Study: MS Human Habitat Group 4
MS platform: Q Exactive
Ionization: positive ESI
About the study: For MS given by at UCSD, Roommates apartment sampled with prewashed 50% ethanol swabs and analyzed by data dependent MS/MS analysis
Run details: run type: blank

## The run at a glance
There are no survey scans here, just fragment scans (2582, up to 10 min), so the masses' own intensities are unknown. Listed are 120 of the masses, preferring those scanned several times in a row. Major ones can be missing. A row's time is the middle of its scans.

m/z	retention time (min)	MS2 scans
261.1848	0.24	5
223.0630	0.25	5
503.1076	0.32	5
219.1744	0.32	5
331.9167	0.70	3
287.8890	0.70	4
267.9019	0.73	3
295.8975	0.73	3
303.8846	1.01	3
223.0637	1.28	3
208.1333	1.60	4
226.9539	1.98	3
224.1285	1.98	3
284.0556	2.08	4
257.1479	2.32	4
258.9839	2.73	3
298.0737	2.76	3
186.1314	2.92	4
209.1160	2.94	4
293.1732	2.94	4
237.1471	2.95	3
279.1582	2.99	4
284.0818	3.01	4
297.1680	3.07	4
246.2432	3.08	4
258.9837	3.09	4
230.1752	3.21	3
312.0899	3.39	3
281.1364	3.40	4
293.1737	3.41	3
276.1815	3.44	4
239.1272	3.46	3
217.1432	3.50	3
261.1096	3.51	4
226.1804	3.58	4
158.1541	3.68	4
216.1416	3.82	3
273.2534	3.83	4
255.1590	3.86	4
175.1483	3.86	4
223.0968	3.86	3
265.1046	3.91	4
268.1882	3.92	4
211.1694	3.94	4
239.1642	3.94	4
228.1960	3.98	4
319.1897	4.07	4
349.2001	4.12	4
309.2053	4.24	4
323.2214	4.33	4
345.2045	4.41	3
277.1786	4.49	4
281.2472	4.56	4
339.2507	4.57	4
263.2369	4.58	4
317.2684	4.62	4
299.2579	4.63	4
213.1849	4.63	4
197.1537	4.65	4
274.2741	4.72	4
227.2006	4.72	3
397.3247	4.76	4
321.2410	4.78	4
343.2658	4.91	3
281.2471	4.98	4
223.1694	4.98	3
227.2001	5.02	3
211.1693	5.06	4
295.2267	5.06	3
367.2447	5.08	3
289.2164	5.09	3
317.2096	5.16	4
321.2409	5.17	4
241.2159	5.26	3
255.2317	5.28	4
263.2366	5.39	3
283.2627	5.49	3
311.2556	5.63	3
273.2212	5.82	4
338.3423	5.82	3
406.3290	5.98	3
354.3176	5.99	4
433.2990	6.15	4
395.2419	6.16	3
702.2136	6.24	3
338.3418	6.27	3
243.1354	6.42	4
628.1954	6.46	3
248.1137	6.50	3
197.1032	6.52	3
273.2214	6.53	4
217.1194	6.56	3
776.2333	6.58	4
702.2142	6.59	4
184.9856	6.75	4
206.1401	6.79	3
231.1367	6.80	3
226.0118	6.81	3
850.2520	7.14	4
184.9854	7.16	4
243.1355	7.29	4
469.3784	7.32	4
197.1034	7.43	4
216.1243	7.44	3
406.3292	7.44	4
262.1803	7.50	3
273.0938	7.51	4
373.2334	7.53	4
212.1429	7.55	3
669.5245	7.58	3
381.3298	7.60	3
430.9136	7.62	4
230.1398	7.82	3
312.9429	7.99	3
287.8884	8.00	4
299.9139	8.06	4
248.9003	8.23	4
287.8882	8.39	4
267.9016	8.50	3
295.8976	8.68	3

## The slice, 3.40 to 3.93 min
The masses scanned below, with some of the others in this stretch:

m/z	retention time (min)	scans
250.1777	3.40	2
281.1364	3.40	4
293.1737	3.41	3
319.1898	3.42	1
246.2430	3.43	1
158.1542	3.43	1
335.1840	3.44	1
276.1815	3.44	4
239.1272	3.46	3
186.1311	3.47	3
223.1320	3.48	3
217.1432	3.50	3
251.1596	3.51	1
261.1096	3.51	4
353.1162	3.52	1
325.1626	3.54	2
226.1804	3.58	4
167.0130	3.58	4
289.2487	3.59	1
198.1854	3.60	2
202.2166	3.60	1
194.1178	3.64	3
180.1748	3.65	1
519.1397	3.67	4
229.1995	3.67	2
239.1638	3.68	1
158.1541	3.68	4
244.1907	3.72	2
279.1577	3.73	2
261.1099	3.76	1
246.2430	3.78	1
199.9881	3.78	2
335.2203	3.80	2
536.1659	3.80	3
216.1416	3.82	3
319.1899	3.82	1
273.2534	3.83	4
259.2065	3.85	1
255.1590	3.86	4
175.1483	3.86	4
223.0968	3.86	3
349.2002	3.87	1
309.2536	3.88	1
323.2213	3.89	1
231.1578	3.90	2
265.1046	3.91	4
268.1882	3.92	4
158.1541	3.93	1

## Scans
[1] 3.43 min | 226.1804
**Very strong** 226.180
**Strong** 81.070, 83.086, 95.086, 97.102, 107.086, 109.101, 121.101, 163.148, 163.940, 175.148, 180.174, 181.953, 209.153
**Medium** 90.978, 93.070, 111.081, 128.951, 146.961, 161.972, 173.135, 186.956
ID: Fragments: 180.174 C12H22N+, 163.148 C12H19+, 109.101 C8H13+, 95.086 C7H11+, 83.086 C6H11+, 81.070 C6H9+. Ion formula C13H24NO2+; adduct and structure open.
Candidates, with the chance of each: 0.09 13-amino-13-oxotridecanoic acid, NC(=O)CCCCCCCCCCCC(=O)O as [M+H-H2O]+ (in silico); 0.03 azacyclotetradecane-2,14-dione, O=C1CCCCCCCCCCCC(=O)N1 as [M+H]+; 0.03 12-(methylamino)-12-oxododecanoic acid, CNC(=O)CCCCCCCCCCC(=O)O as [M+H-H2O]+; 0.85 other

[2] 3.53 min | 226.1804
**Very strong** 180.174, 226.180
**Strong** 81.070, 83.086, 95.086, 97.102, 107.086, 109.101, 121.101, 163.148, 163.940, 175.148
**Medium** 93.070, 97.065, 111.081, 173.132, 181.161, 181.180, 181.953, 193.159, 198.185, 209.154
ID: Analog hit: Brassylic acid | O=C(O)CCCCCCCCCCCC(=O)O | [M+H-H2O]+ | delta -0.9840 | +HN -O. That gives C13H24NO2+. The formula is firmer than the structure.

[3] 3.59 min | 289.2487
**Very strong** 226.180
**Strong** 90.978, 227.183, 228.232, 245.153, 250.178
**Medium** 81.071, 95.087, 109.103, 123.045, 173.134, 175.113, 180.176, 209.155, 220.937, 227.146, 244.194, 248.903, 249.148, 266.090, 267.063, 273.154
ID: Peaks explained: 228.232 C14H30NO+, 226.180 C13H24NO2+, 180.176 C12H22N+. Best ion formula, uncertain: C15H33N2O3+.

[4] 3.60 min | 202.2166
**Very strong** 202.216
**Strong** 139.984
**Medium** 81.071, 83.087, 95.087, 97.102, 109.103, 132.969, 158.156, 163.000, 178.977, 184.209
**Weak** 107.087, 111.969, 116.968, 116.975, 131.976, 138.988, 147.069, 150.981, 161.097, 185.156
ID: Best ion formula, uncertain: C12H28NO+.

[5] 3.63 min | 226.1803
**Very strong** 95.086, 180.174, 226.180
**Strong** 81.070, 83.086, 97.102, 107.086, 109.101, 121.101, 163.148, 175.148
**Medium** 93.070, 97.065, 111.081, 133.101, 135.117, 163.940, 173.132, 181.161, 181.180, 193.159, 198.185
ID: Assigned product ions: 180.174 C12H22N+, 95.086 C7H11+, 81.070 C6H9+. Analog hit: Brassylic acid | O=C(O)CCCCCCCCCCCC(=O)O | [M+H-H2O]+ | delta -0.9840 | +HN -O. That gives C13H24NO2+. The formula is firmer than the structure.

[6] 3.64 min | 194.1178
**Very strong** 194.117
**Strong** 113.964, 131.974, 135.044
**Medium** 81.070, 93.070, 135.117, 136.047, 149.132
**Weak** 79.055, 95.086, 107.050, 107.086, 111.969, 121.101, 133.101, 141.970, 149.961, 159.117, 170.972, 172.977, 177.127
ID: Peaks explained: 135.044 C8H7O2+, 81.070 C6H9+. Ion formula C11H16NO2+; adduct and structure open.
Candidates for C11H16NO2 [M]+, with the chance of each: 0.12 (4-carboxyphenyl)methyl-trimethylazanium, C[N+](C)(C)Cc1ccc(C(=O)O)cc1; 0.88 other

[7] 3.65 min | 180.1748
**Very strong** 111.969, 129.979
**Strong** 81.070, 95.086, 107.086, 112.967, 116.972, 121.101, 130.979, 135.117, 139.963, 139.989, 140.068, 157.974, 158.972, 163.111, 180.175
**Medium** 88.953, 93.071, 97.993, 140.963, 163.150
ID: Neutral losses: NH3 to 163.150, C2H7N to 135.117, C3H9N to 121.101. Assigned product ions: 135.117 C10H15+, 107.086 C8H11+. Best ion formula, uncertain: C12H22N+. Possibly formed in the source. Much of the strong signal is not assigned to this ion.

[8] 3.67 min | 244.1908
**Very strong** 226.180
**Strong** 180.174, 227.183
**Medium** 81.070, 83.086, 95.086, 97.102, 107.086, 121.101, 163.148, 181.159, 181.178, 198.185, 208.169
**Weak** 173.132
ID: Assigned product ions: 226.180 C13H24NO2+, 181.159 C12H21O+, 180.174 C12H22N+, 163.148 C12H19+, 83.086 C6H11+, 81.070 C6H9+. Ion C13H26NO3+, likely [M+H]+ of C13H25NO3; structure open. Class: Fatty Acyls.
Candidates for C13H25NO3 [M+H]+, with the chance of each: 0.21 13-amino-13-oxotridecanoic acid, NC(=O)CCCCCCCCCCCC(=O)O (in silico); 0.79 other

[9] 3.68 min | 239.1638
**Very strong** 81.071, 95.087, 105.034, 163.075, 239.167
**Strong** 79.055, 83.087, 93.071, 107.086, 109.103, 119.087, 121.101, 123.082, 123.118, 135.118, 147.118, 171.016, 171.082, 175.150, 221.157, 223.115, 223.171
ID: Low-mass fragments fit 135.118 C10H15+, 121.101 C9H13+, 107.086 C8H11+.

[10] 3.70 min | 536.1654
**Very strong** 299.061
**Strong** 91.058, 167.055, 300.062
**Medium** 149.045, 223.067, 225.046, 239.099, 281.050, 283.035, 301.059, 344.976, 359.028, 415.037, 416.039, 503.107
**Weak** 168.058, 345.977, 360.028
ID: Reads as siloxane background ion.

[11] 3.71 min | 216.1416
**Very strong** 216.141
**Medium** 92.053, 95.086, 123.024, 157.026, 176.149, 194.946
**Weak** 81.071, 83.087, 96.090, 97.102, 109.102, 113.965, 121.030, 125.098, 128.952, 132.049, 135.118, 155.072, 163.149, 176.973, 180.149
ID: Low-mass fragments fit 97.102 C7H13+, 95.086 C7H11+.

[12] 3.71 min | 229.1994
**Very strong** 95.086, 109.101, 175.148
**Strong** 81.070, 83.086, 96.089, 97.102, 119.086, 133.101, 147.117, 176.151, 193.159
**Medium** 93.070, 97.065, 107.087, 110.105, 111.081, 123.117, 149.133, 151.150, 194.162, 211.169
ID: Ion formula C13H26NO2+; adduct and structure open. What was isolated is the M+1 isotope of that ion.

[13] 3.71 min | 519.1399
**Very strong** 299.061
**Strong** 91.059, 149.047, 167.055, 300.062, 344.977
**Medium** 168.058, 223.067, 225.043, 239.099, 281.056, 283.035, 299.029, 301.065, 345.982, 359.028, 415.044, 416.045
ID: Reads as siloxane background ion.

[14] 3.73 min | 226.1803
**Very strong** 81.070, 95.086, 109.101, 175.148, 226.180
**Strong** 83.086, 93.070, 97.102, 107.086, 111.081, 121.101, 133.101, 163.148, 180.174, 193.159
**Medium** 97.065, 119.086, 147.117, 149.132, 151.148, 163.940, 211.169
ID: Assigned ions: 180.174 C12H22N+, 109.101 C8H13+, 97.102 C7H13+, 95.086 C7H11+, 83.086 C6H11+, 81.070 C6H9+. Ion formula C13H24NO2+; adduct and structure open.

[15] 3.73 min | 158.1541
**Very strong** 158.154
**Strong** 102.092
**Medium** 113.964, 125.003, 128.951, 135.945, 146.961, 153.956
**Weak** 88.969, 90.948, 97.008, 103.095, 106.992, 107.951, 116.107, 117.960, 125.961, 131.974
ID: Neutral losses: C4H8 to 102.092. Best ion formula, uncertain: C9H20NO+.

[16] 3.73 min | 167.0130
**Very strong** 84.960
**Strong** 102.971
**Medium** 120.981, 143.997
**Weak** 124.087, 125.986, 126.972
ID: Reads as inorganic or metal-containing ion.

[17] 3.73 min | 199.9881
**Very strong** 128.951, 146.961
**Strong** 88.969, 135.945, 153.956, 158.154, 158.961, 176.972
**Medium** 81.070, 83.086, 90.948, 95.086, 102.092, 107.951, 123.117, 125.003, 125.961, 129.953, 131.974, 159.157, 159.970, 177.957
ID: Reads as inorganic or metal-containing ion.

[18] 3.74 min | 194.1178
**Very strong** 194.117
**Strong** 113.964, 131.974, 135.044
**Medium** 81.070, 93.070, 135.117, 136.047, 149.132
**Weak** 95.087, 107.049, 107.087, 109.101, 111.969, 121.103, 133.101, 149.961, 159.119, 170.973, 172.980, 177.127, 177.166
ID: Neutral losses: C3H9N to 135.044. Ion formula C11H16NO2+; adduct and structure open. This scan alone may not settle the call.

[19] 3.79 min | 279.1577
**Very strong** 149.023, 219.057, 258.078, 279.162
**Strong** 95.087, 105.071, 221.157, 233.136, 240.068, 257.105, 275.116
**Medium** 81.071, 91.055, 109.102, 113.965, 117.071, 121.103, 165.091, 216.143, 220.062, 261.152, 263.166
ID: Best ion formula, uncertain: C14H24NaO4+. This ion alone may not settle the call.

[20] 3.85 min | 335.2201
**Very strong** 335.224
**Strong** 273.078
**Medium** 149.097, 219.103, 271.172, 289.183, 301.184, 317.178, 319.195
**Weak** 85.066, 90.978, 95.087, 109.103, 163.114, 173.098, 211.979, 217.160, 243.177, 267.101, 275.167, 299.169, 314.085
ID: Unknown.

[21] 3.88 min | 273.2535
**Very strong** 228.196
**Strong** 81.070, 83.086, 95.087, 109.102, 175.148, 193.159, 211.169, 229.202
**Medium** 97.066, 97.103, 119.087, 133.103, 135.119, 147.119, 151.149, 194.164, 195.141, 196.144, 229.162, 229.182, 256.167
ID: Neutral losses: C2H7N to 228.196. Ion formula C15H33N2O2+; adduct and structure open. This scan alone may not settle the call.

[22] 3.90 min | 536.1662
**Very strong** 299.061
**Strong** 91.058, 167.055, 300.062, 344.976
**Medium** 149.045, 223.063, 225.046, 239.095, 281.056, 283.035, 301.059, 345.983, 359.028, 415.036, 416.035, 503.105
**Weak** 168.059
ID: Reads as siloxane background ion.

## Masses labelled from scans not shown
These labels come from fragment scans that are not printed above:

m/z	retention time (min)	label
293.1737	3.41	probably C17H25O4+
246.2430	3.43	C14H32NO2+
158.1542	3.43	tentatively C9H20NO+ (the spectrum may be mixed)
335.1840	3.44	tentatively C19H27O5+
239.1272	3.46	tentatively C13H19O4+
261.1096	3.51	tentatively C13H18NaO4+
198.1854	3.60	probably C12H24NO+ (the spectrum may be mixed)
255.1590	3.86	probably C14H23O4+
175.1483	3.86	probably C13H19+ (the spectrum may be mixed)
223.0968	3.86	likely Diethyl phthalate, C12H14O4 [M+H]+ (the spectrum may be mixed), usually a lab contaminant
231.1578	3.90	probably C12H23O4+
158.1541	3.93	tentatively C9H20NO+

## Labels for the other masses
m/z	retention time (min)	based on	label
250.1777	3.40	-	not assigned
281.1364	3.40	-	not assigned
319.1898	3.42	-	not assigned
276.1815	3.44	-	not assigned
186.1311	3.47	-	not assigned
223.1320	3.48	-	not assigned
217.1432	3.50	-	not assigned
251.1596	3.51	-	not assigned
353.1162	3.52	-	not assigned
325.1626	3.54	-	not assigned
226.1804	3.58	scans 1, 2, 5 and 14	C13H24NO2+
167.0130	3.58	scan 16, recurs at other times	probably an inorganic or metal-containing ion (perhaps background, or a peak's tail)
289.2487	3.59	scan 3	tentatively C15H33N2O3+
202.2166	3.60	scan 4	tentatively C12H28NO+
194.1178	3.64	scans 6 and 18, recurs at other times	C11H16NO2+ (perhaps background, or a peak's tail)
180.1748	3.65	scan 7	tentatively C12H22N+ (the spectrum may be mixed)
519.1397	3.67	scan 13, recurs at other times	probably a siloxane background ion (perhaps background, or a peak's tail)
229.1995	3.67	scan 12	perhaps an isotope peak of C13H26NO2+
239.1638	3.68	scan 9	not assigned
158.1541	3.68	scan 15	tentatively C9H20NO+
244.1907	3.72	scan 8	probably C13H25NO3 [M+H]+
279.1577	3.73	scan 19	tentatively C14H24NaO4+
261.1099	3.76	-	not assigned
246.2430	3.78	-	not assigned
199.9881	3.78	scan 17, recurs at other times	probably an inorganic or metal-containing ion (perhaps background, or a peak's tail)
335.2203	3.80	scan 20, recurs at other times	not assigned (perhaps background, or a peak's tail)
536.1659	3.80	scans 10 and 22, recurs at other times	probably a siloxane background ion (perhaps background, or a peak's tail)
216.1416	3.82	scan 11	not assigned
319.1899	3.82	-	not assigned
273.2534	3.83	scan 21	probably C15H33N2O2+
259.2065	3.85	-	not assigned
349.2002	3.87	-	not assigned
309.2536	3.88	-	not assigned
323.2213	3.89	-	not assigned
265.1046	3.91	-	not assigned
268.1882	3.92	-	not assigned